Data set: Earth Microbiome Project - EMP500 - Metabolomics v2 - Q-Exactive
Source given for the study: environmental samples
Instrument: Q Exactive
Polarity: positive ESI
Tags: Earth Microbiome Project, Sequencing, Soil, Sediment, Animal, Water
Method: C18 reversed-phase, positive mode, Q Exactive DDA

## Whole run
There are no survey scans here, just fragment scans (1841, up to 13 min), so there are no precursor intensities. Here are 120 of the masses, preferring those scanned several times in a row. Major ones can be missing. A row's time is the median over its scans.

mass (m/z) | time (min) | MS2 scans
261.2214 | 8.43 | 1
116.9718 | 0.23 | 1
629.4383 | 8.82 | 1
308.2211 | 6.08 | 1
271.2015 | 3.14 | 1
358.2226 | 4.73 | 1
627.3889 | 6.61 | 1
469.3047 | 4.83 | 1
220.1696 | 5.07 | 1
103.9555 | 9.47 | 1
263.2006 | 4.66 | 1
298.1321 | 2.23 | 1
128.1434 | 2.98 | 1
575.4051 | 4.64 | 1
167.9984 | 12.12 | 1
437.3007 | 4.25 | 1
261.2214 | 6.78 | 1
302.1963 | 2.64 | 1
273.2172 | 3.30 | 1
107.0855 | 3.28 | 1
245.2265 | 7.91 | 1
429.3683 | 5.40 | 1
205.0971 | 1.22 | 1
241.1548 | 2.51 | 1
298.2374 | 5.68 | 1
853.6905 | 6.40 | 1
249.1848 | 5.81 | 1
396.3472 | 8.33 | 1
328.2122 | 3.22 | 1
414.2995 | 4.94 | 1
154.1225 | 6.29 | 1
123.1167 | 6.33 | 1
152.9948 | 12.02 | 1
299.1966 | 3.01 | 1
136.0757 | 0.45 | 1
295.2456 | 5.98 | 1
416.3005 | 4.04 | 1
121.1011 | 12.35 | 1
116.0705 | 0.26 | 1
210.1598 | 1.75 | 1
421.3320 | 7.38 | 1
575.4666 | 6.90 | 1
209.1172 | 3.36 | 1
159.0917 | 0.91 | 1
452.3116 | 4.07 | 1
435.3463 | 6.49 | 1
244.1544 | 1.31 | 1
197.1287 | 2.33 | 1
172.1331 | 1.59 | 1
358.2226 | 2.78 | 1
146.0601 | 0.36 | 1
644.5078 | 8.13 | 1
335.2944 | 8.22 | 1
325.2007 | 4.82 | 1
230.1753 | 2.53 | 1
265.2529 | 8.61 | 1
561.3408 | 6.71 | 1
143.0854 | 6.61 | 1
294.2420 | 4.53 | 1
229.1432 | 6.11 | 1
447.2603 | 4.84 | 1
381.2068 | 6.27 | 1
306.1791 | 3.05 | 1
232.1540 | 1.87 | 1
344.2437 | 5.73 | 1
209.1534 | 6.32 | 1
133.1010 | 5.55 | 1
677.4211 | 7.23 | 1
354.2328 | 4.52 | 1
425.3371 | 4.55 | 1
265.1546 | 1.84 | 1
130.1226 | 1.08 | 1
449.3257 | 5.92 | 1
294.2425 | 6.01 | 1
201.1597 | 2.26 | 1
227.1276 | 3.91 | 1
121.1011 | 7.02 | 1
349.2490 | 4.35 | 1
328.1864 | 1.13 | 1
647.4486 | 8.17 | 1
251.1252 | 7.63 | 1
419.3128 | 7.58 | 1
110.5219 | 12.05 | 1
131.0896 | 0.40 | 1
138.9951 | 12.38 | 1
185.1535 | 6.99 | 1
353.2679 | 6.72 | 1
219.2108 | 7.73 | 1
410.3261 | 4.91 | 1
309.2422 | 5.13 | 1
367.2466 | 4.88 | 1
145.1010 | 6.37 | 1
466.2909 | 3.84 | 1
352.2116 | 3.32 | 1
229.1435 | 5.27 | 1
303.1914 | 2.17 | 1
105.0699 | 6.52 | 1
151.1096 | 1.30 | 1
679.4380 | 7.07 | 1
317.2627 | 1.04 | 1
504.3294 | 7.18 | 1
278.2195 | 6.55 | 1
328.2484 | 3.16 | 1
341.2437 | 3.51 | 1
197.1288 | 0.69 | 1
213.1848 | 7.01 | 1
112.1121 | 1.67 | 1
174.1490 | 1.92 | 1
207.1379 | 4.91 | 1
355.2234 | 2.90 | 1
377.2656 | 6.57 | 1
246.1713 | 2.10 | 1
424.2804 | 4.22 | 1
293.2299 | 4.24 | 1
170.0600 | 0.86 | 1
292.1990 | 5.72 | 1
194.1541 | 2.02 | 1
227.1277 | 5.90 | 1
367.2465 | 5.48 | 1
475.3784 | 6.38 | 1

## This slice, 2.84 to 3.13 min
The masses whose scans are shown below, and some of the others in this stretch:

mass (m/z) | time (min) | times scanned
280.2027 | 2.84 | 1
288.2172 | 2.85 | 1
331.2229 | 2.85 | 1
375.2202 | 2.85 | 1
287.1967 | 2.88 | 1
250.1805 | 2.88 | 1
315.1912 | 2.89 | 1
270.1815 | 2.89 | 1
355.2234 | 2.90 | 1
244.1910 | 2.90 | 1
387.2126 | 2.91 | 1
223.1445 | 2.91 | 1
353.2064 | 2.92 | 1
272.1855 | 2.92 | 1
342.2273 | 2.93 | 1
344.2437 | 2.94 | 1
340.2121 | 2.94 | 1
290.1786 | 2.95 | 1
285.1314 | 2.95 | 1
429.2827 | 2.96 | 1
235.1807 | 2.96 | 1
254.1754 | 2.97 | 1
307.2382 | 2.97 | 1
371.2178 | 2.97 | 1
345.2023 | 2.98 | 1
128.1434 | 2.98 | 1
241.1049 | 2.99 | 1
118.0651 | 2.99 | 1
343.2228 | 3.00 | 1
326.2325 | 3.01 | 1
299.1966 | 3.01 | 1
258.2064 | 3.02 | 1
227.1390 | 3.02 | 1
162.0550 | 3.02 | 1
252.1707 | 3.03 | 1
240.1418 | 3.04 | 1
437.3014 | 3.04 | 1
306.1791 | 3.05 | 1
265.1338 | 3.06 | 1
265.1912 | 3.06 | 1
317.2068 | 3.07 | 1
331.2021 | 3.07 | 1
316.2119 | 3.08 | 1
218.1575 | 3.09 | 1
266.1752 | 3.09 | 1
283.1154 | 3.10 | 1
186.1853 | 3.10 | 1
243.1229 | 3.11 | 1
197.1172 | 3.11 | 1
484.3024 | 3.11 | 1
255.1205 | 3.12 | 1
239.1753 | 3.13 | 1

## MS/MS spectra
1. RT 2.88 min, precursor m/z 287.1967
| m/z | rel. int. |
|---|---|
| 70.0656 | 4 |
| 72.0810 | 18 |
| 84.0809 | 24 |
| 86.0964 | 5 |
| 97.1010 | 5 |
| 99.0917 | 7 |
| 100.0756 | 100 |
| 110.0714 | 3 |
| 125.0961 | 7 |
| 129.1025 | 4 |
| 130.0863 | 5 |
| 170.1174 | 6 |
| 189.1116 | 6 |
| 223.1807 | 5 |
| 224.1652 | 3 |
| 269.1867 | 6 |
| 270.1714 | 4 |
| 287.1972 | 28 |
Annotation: C14H27N2O4+; most likely C14H26N2O4 as [M+H]+. No structure assigned.
Peaks:
m/z 287.1972 precursor
m/z 269.1867 C14H25N2O3+ (loss of H2O)
m/z 223.1807 C13H23N2O+ (loss of CH2O2 + H2O)
m/z 189.1116 C9H17O4+ (loss of C5H10N2)
m/z 170.1174 C9H16NO2+
m/z 130.0863 C6H12NO2+
m/z 125.0961 C8H13O+
m/z 100.0756 C5H10NO+
m/z 99.0917 C5H11N2+
m/z 97.1010 C7H13+
m/z 86.0964 C5H12N+
m/z 84.0809 C5H10N+
m/z 72.0810 C4H10N+
m/z 70.0656 C4H8N+

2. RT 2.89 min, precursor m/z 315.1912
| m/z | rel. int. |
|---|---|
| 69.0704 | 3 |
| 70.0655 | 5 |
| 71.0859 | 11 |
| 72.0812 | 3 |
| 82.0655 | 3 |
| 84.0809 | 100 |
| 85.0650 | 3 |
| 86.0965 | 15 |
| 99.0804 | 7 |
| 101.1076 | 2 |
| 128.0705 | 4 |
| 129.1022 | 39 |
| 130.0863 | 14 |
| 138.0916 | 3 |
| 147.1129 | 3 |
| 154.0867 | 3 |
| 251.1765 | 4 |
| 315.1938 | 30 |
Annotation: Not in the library, but it fragments like FA 8:2 amide of lysine offset by +46.0055 = +CH2O2. Formula C15H26N2O5, [M+H]+. The link is tentative.
Peaks:
m/z 315.1938 precursor
m/z 147.1129 C6H15N2O2+
m/z 138.0916 C8H12NO+
m/z 130.0863 C6H12NO2+
m/z 129.1022 C6H13N2O+
m/z 128.0705 C6H10NO2+
m/z 101.1076 C5H13N2+
m/z 86.0965 C5H12N+
m/z 85.0650 C5H9O+
m/z 84.0809 C5H10N+
m/z 72.0812 C4H10N+
m/z 70.0655 C4H8N+
m/z 69.0704 C5H9+

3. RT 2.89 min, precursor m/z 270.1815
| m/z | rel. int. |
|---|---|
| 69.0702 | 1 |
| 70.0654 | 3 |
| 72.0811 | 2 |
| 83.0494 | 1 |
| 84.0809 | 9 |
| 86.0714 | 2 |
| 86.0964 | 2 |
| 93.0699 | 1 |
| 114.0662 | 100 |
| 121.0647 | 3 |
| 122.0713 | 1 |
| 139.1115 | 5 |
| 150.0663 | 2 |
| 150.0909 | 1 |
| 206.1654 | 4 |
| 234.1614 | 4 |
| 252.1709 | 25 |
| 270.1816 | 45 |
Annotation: C13H24N3O3+; most likely C13H23N3O3 as [M+H]+. No structure assigned.
Peaks:
m/z 270.1816 precursor
m/z 252.1709 C13H22N3O2+ (loss of H2O)
m/z 206.1654 C12H20N3+ (loss of CH2O2 + H2O)
m/z 139.1115 C9H15O+
m/z 114.0662 C4H8N3O+
m/z 84.0809 C5H10N+

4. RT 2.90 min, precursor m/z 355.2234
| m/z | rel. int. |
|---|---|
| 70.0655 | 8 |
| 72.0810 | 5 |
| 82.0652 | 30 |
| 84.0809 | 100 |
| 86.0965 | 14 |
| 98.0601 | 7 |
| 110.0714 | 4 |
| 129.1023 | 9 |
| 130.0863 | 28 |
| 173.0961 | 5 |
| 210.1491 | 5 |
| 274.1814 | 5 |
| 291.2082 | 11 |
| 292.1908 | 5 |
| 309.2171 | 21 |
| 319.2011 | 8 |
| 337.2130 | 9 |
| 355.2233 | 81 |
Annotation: Neutral losses: CH2O2 to 309.2171, CH2O2 + H2O to 291.2082. Formula candidates: C18H31N2O5+, score 0.89. Top candidate: [M+H]+ of C18H30N2O5. Under C18H31N2O5+: peaks explained: 337.2130 C18H29N2O4+, 319.2011 C18H27N2O3+, 309.2171 C17H29N2O3+, 292.1908 C17H26NO3+, 210.1491 C12H20NO2+, 173.0961 C12H13O+, 130.0863 C6H12NO2+, 129.1023 C6H13N2O+, 98.0601 C5H8NO+, 86.0965 C5H12N+, 84.0809 C5H10N+, 82.0652 C5H8N+, 72.0810 C4H10N+, 70.0655 C4H8N+.

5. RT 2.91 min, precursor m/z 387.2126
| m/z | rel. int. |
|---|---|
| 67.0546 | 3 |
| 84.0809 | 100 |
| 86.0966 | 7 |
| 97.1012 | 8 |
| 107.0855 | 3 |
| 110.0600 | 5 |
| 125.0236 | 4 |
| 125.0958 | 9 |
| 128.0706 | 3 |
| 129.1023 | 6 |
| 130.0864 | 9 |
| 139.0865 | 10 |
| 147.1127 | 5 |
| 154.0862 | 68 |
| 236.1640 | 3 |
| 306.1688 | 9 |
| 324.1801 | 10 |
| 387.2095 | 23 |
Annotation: Best formula C18H30N2O7 as [M+H]+; not identified further.
Peaks:
m/z 387.2095 precursor
m/z 324.1801 C17H26NO5+ (loss of CH5NO2)
m/z 154.0862 C8H12NO2+
m/z 147.1127 C6H15N2O2+
m/z 139.0865 C7H11N2O+
m/z 130.0864 C6H12NO2+
m/z 129.1023 C6H13N2O+
m/z 125.0958 C8H13O+
m/z 110.0600 C6H8NO+
m/z 97.1012 C7H13+
m/z 86.0966 C5H12N+
m/z 84.0809 C5H10N+

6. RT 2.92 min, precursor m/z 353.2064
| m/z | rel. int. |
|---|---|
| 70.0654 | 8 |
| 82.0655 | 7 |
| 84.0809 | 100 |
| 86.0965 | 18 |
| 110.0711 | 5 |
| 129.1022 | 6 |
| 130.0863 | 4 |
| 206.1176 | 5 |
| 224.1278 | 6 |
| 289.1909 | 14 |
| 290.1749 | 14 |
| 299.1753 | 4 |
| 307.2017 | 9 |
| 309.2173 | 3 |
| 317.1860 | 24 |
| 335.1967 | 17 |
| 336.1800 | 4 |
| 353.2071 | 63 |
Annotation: C18H29N2O5+; most likely C18H28N2O5 as [M+H]+. No structure assigned.
Peaks:
m/z 353.2071 precursor
m/z 336.1800 C18H26NO5+ (loss of NH3)
m/z 335.1967 C18H27N2O4+ (loss of H2O)
m/z 317.1860 C18H25N2O3+ (loss of 2 H2O)
m/z 307.2017 C17H27N2O3+ (loss of CH2O2)
m/z 290.1749 C17H24NO3+ (loss of CH5NO2)
m/z 289.1909 C17H25N2O2+ (loss of CH2O2 + H2O)
m/z 224.1278 C12H18NO3+
m/z 206.1176 C12H16NO2+
m/z 129.1022 C6H13N2O+
m/z 86.0965 C5H12N+
m/z 84.0809 C5H10N+
m/z 82.0655 C5H8N+
m/z 70.0654 C4H8N+
Chance of each structure for C18H28N2O5 [M+H]+:
CCCCOc1ccc(OCC(=O)NC(CCCCN)C(=O)O)cc1 (in silico) (0.11)
something else (0.89)

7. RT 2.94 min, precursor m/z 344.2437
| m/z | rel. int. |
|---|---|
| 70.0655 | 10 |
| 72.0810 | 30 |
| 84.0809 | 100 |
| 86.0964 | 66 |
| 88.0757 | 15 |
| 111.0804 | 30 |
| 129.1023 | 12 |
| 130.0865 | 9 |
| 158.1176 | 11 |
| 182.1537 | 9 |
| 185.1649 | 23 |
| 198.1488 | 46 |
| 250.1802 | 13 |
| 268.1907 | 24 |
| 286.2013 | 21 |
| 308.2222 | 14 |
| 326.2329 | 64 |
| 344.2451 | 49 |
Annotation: Ion formula probably C18H34NO5+. A better scan would help confirm this.
Peaks:
m/z 344.2451 precursor
m/z 326.2329 C18H32NO4+ (loss of H2O)
m/z 308.2222 C18H30NO3+ (loss of 2 H2O)
m/z 286.2013 C15H28NO4+ (loss of C3H6O)
m/z 268.1907 C15H26NO3+ (loss of C3H8O2)
m/z 250.1802 C15H24NO2+
m/z 198.1488 C11H20NO2+
m/z 182.1537 C11H20NO+
m/z 158.1176 C8H16NO2+
m/z 130.0865 C6H12NO2+
m/z 111.0804 C7H11O+
m/z 88.0757 C4H10NO+
m/z 86.0964 C5H12N+
m/z 84.0809 C5H10N+
m/z 72.0810 C4H10N+
m/z 70.0655 C4H8N+

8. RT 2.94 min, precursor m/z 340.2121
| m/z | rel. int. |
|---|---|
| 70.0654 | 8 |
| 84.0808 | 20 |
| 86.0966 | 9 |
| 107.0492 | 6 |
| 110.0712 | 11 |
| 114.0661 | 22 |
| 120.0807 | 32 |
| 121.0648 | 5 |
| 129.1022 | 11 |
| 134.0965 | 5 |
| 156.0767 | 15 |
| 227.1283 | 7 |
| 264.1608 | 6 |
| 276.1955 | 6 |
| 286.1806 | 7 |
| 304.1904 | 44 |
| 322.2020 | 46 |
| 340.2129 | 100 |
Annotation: Ion formula probably C18H30NO5+.
Peaks:
m/z 340.2129 precursor
m/z 322.2020 C18H28NO4+ (loss of H2O)
m/z 304.1904 C18H26NO3+ (loss of 2 H2O)
m/z 286.1806 C18H24NO2+ (loss of 3 H2O)
m/z 276.1955 C17H26NO2+ (loss of CH2O2 + H2O)
m/z 227.1283 C12H19O4+
m/z 134.0965 C9H12N+
m/z 121.0648 C8H9O+
m/z 120.0807 C8H10N+
m/z 107.0492 C7H7O+
m/z 86.0966 C5H12N+
m/z 84.0808 C5H10N+
m/z 70.0654 C4H8N+

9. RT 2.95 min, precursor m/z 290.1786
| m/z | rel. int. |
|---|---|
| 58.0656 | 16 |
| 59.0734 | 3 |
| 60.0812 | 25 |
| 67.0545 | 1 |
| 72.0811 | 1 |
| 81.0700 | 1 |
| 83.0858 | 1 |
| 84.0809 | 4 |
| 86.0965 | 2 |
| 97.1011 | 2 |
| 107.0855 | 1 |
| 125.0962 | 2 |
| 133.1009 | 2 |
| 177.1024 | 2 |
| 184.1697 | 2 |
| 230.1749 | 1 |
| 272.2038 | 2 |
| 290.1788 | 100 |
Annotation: Formula candidates: C14H28NO3S+, score 0.84. Top candidate: [M+H]+ of C14H27NO3S. Under C14H28NO3S+: assigned product ions: 230.1749 C12H24NO3+, 184.1697 C11H22NO+, 125.0962 C8H13O+, 107.0855 C8H11+, 97.1011 C7H13+, 86.0965 C5H12N+, 84.0809 C5H10N+, 83.0858 C6H11+, 81.0700 C6H9+, 72.0811 C4H10N+, 67.0545 C5H7+, 60.0812 C3H10N+, 58.0656 C3H8N+.

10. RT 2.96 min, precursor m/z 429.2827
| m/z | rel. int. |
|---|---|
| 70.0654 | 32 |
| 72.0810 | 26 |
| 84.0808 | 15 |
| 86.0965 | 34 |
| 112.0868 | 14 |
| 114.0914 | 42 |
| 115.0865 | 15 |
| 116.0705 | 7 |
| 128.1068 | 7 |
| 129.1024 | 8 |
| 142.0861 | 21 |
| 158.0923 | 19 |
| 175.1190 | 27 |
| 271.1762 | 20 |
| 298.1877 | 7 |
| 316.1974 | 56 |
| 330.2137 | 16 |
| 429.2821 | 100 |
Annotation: Low-mass fragments fit 158.0923 C6H12N3O2+, 142.0861 C7H12NO2+, 129.1024 C6H13N2O+, 128.1068 C7H14NO+, 116.0705 C5H10NO2+, 115.0865 C5H11N2O+, 114.0914 C6H12NO+, 112.0868 C5H10N3+, 86.0965 C5H12N+, 84.0808 C5H10N+, 72.0810 C4H10N+, 70.0654 C4H8N+. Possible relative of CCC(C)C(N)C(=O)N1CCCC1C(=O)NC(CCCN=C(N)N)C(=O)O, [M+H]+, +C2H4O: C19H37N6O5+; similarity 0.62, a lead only.

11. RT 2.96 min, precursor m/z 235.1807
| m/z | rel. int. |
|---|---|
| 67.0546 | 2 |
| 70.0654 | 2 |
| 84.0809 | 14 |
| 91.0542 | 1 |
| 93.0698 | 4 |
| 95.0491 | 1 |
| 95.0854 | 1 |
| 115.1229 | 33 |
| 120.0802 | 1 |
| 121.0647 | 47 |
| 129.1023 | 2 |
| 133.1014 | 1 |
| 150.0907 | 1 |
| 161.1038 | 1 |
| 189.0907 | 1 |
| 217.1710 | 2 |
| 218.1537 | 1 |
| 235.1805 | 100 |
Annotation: C14H23N2O+; most likely C14H22N2O as [M+H]+. No structure assigned.
Peaks:
m/z 235.1805 precursor
m/z 129.1023 C6H13N2O+
m/z 121.0647 C8H9O+
m/z 115.1229 C6H15N2+
m/z 93.0698 C7H9+
m/z 84.0809 C5H10N+
m/z 70.0654 C4H8N+

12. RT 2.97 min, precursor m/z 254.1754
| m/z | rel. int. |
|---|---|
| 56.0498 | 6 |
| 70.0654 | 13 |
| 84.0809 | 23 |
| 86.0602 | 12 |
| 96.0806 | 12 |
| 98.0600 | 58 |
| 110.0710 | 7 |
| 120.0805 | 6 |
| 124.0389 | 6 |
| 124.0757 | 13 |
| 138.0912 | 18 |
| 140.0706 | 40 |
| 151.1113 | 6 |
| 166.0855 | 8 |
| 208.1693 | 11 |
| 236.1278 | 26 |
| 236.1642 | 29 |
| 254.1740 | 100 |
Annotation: Ion formula probably C14H24NO3+.
Peaks:
m/z 254.1740 precursor
m/z 236.1642 C14H22NO2+ (loss of H2O)
m/z 208.1693 C13H22NO+ (loss of CH2O2)
m/z 166.0855 C9H12NO2+ (loss of C5H12O)
m/z 151.1113 C10H15O+
m/z 140.0706 C7H10NO2+
m/z 138.0912 C8H12NO+
m/z 124.0757 C7H10NO+
m/z 124.0389 C6H6NO2+
m/z 120.0805 C8H10N+
m/z 98.0600 C5H8NO+
m/z 96.0806 C6H10N+
m/z 86.0602 C4H8NO+
m/z 84.0809 C5H10N+
m/z 70.0654 C4H8N+
m/z 56.0498 C3H6N+

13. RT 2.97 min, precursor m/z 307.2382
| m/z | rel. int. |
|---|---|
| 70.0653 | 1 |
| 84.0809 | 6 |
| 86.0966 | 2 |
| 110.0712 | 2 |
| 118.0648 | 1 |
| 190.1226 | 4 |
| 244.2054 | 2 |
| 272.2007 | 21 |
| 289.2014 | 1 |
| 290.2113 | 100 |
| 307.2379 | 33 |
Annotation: Level 4: C18H30N2O2 | [M+H]+.
Peaks:
m/z 307.2379 precursor
m/z 290.2113 C18H28NO2+ (loss of NH3)
m/z 272.2007 C18H26NO+ (loss of H2O + NH3)
m/z 190.1226 C12H16NO+
m/z 84.0809 C5H10N+

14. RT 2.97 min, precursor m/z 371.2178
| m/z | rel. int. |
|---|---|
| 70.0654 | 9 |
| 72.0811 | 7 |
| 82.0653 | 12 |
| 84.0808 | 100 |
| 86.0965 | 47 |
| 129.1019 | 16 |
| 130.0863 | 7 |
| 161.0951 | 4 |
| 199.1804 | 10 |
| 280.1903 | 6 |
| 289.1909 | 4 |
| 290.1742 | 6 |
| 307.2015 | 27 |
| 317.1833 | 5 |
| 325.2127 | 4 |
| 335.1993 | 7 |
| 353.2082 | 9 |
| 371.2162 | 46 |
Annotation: Best formula C18H30N2O6 as [M+H]+; not identified further.
Peaks:
m/z 371.2162 precursor
m/z 353.2082 C18H29N2O5+ (loss of H2O)
m/z 307.2015 C17H27N2O3+ (loss of CH2O2 + H2O)
m/z 290.1742 C17H24NO3+
m/z 289.1909 C17H25N2O2+
m/z 280.1903 C16H26NO3+ (loss of C2H5NO3)
m/z 199.1804 C11H23N2O+
m/z 161.0951 C11H13O+
m/z 130.0863 C6H12NO2+
m/z 129.1019 C6H13N2O+
m/z 86.0965 C5H12N+
m/z 84.0808 C5H10N+
m/z 82.0653 C5H8N+
m/z 72.0811 C4H10N+
m/z 70.0654 C4H8N+

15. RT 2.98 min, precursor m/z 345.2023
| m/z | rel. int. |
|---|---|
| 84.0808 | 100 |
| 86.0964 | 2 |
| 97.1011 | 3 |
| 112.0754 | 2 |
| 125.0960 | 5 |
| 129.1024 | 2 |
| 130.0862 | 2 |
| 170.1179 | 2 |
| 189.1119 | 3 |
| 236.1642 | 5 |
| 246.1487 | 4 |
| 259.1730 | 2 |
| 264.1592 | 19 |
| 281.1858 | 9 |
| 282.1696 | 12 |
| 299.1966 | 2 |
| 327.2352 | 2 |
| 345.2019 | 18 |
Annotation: C16H29N2O6+; most likely C16H28N2O6 as [M+H]+. No structure assigned.
Peaks:
m/z 345.2019 precursor
m/z 282.1696 C15H24NO4+ (loss of CH5NO2)
m/z 281.1858 C15H25N2O3+ (loss of CH2O2 + H2O)
m/z 264.1592 C15H22NO3+
m/z 246.1487 C15H20NO2+
m/z 236.1642 C14H22NO2+
m/z 125.0960 C8H13O+
m/z 84.0808 C5H10N+

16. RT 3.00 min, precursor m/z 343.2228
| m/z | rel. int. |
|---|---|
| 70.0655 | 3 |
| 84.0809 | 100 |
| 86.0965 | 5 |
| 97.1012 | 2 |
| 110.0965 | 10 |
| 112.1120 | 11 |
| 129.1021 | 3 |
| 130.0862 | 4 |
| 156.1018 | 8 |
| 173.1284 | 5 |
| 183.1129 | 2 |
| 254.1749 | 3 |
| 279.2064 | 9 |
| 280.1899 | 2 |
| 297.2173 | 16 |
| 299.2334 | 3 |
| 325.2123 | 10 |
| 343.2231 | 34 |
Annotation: C17H31N2O5+; most likely C17H30N2O5 as [M+H]+. No structure assigned.
Peaks:
m/z 343.2231 precursor
m/z 325.2123 C17H29N2O4+ (loss of H2O)
m/z 297.2173 C16H29N2O3+ (loss of CH2O2)
m/z 279.2064 C16H27N2O2+ (loss of CH2O2 + H2O)
m/z 173.1284 C8H17N2O2+
m/z 156.1018 C8H14NO2+
m/z 130.0862 C6H12NO2+
m/z 112.1120 C7H14N+
m/z 110.0965 C7H12N+
m/z 86.0965 C5H12N+
m/z 84.0809 C5H10N+

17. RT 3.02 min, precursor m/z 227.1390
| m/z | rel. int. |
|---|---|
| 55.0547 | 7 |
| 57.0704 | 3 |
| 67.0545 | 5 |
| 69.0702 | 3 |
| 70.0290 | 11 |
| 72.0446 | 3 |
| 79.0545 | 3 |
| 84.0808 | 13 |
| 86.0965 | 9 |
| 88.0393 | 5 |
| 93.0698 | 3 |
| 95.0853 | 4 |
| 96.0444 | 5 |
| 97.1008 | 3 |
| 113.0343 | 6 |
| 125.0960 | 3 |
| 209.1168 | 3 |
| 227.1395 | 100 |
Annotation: Ion formula probably C11H19N2O3+.
Peaks:
m/z 227.1395 precursor
m/z 125.0960 C8H13O+
m/z 113.0343 C4H5N2O2+
m/z 97.1008 C7H13+
m/z 96.0444 C5H6NO+
m/z 95.0853 C7H11+
m/z 93.0698 C7H9+
m/z 88.0393 C3H6NO2+
m/z 86.0965 C5H12N+
m/z 84.0808 C5H10N+
m/z 79.0545 C6H7+
m/z 72.0446 C3H6NO+
m/z 70.0290 C3H4NO+
m/z 69.0702 C5H9+
m/z 67.0545 C5H7+
m/z 57.0704 C4H9+
m/z 55.0547 C4H7+
Chance of each structure for C11H18N2O3 [M+H]+:
pentobarbital, CCCC(C)C1(CC)C(=O)NC(=O)NC1=O (0.26)
something else (0.74)

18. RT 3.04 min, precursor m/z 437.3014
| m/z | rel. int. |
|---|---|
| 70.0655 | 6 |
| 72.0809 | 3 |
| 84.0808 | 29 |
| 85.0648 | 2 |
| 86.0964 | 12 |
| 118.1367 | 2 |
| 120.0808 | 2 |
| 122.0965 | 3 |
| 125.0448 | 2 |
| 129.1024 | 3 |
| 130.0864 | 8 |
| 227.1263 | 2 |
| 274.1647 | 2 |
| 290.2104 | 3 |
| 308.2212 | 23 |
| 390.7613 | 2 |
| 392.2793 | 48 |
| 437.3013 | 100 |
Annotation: Ion formula probably C24H41N2O5+. A better scan would help confirm this.
Peaks:
m/z 437.3013 precursor
m/z 392.2793 C23H38NO4+ (loss of CH3NO)
m/z 308.2212 C18H30NO3+
m/z 290.2104 C18H28NO2+
m/z 130.0864 C6H12NO2+
m/z 129.1024 C6H13N2O+
m/z 122.0965 C8H12N+
m/z 86.0964 C5H12N+
m/z 85.0648 C5H9O+
m/z 84.0808 C5H10N+
m/z 72.0809 C4H10N+
m/z 70.0655 C4H8N+

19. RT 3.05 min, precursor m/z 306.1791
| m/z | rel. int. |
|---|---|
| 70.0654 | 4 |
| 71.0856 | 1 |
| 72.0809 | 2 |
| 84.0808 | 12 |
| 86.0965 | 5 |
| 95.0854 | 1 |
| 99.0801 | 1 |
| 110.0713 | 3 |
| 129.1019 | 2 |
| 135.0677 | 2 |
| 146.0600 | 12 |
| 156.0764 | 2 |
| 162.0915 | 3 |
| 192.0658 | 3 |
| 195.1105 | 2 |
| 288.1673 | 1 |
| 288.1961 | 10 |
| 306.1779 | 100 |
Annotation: Low-mass fragments fit 156.0764 C6H10N3O2+, 129.1019 C6H13N2O+, 110.0713 C5H8N3+, 99.0801 C6H11O+, 95.0854 C7H11+, 86.0965 C5H12N+, 84.0808 C5H10N+, 72.0809 C4H10N+, 71.0856 C5H11+, 70.0654 C4H8N+.

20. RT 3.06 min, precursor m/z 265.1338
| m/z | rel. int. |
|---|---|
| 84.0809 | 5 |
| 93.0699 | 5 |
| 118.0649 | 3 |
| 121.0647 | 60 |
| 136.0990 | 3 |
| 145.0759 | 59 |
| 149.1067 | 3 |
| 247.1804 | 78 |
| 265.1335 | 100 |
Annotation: C17H17N2O+; most likely C17H16N2O as [M+H]+. No structure assigned.
Peaks:
m/z 265.1335 precursor
m/z 145.0759 C9H9N2+
m/z 121.0647 C8H9O+
m/z 93.0699 C7H9+
m/z 84.0809 C5H10N+
Chance of each structure for C17H16N2O [M+H]+:
Oc1ccc(CCN=Cc2c[nH]c3ccccc23)cc1 (in silico) (0.13)
something else (0.87)

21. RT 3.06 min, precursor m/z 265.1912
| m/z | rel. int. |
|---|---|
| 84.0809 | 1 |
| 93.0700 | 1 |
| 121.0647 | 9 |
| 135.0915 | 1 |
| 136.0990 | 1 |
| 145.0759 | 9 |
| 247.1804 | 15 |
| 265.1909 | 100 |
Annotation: Ion formula C15H25N2O2+; adduct and structure open.
Peaks:
m/z 265.1909 precursor
m/z 247.1804 C15H23N2O+ (loss of H2O)
m/z 145.0759 C9H9N2+
m/z 135.0915 C8H11N2+
m/z 121.0647 C8H9O+
m/z 93.0700 C7H9+
m/z 84.0809 C5H10N+

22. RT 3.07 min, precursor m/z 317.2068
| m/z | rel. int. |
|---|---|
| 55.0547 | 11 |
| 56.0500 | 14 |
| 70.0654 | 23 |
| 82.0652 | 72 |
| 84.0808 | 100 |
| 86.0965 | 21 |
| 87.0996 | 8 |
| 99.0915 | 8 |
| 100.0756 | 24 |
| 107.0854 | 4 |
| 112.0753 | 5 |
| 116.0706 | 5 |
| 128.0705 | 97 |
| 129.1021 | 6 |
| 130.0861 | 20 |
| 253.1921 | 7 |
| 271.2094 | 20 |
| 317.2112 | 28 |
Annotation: Ion formula probably C15H29N2O5+.
Peaks:
m/z 130.0861 C6H12NO2+
m/z 129.1021 C6H13N2O+
m/z 128.0705 C6H10NO2+
m/z 116.0706 C5H10NO2+
m/z 112.0753 C6H10NO+
m/z 107.0854 C8H11+
m/z 100.0756 C5H10NO+
m/z 99.0915 C5H11N2+
m/z 86.0965 C5H12N+
m/z 84.0808 C5H10N+
m/z 82.0652 C5H8N+
m/z 70.0654 C4H8N+
m/z 56.0500 C3H6N+
m/z 55.0547 C4H7+
Chance of each structure for C15H28N2O5 [M+H]+:
9-[[(5S)-5-amino-5-carboxypentyl]amino]-9-oxononanoic acid, NC(CCCCNC(=O)CCCCCCCC(=O)O)C(=O)O (0.32)
something else (0.68)

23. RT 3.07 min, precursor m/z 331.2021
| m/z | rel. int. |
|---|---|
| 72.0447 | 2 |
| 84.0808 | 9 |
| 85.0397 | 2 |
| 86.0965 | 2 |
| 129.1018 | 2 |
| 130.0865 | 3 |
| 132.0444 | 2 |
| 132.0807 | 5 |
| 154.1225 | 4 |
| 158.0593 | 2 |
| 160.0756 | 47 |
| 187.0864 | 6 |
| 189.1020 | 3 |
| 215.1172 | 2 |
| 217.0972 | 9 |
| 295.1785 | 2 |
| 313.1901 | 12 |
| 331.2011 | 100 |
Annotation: Ion formula probably C19H27N2O3+.
Peaks:
m/z 331.2011 precursor
m/z 313.1901 C19H25N2O2+ (loss of H2O)
m/z 217.0972 C12H13N2O2+
m/z 215.1172 C13H15N2O+
m/z 189.1020 C11H13N2O+
m/z 187.0864 C11H11N2O+
m/z 160.0756 C10H10NO+
m/z 154.1225 C9H16NO+
m/z 132.0807 C9H10N+
m/z 132.0444 C8H6NO+
m/z 130.0865 C6H12NO2+
m/z 129.1018 C6H13N2O+
m/z 84.0808 C5H10N+
m/z 72.0447 C3H6NO+

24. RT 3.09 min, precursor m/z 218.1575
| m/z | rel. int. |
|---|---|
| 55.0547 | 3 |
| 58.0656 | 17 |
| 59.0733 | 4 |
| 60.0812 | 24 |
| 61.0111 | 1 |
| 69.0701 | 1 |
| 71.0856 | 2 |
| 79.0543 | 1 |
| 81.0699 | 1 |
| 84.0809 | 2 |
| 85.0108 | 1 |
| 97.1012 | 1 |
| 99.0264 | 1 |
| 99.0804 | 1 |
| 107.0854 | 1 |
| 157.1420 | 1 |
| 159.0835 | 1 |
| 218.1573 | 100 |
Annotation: Formula candidates: C11H24NOS+, score 0.74. Top candidate: [M+H]+ of C11H23NOS. Under C11H24NOS+: peaks explained: 159.0835 C8H15OS+, 107.0854 C8H11+, 99.0804 C6H11O+, 85.0108 C4H5S+, 84.0809 C5H10N+, 79.0543 C6H7+, 71.0856 C5H11+, 60.0812 C3H10N+, 58.0656 C3H8N+, 55.0547 C4H7+.

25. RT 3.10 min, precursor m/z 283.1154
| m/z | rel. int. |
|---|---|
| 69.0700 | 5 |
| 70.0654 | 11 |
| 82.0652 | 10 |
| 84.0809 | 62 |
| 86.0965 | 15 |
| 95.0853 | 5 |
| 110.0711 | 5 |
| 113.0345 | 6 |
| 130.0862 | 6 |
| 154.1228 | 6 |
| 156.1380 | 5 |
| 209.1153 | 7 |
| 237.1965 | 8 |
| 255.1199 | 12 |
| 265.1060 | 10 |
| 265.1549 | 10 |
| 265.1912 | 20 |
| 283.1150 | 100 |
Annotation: Neutral losses: H2O to 265.1060, CO to 255.1199, C2H2O3 to 209.1153. Low-mass fragments fit 130.0862 C6H12NO2+, 113.0345 C4H5N2O2+, 110.0711 C5H8N3+, 95.0853 C7H11+, 86.0965 C5H12N+, 84.0809 C5H10N+, 82.0652 C5H8N+, 70.0654 C4H8N+, 69.0700 C5H9+.

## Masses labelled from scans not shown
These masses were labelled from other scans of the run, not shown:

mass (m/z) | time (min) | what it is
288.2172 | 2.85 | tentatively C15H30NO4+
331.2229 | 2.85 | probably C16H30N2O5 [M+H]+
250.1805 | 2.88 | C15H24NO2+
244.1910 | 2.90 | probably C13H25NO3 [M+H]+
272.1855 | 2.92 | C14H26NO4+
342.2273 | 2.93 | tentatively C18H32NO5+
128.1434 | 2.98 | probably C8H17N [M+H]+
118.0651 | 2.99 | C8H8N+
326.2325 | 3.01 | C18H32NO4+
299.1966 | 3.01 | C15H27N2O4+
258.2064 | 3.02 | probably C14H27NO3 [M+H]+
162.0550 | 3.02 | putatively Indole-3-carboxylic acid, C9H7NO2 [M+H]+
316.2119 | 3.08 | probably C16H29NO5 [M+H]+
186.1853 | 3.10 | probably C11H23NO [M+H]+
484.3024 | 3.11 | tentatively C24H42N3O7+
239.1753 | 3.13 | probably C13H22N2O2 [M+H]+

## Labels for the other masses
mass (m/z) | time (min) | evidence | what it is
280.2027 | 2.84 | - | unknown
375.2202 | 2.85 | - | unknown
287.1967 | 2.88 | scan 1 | probably C14H26N2O4 [M+H]+
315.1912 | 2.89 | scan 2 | probably C15H26N2O5 [M+H]+
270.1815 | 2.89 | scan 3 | probably C13H23N3O3 [M+H]+
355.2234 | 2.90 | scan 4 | unknown
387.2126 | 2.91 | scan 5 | probably C18H30N2O7 [M+H]+
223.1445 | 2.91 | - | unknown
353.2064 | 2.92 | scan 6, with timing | probably [M+H-H2O]+ of the molecule that gives 371.2178 (C18H30N2O6)
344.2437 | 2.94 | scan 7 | tentatively C18H34NO5+
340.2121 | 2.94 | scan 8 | tentatively C18H30NO5+
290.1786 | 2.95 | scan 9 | unknown
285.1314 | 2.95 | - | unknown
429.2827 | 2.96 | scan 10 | unknown
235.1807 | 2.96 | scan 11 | probably C14H22N2O [M+H]+
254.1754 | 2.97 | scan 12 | tentatively C14H24NO3+
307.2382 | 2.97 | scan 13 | probably C18H30N2O2 [M+H]+
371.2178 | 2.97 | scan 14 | probably C18H30N2O6 [M+H]+
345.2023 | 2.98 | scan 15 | probably C16H28N2O6 [M+H]+
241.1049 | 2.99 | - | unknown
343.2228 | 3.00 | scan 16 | probably C17H30N2O5 [M+H]+
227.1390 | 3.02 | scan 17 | tentatively C11H19N2O3+
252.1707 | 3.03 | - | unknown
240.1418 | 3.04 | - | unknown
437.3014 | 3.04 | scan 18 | tentatively C24H41N2O5+
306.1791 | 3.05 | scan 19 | unknown
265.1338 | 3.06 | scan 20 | probably C17H16N2O [M+H]+
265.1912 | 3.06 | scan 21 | C15H25N2O2+
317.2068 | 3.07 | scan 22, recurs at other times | tentatively C15H29N2O5+ (perhaps background, or a peak's tail)
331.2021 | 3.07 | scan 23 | tentatively C19H27N2O3+
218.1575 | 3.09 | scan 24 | unknown
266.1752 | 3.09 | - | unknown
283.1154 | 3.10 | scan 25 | unknown
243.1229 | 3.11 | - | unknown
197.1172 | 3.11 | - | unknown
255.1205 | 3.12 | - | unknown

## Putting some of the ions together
- At 2.97 min, 2 masses probably come from one molecule, C18H30N2O6: 371.2178 [M+H]+ and 353.2064 [M+H-H2O]+.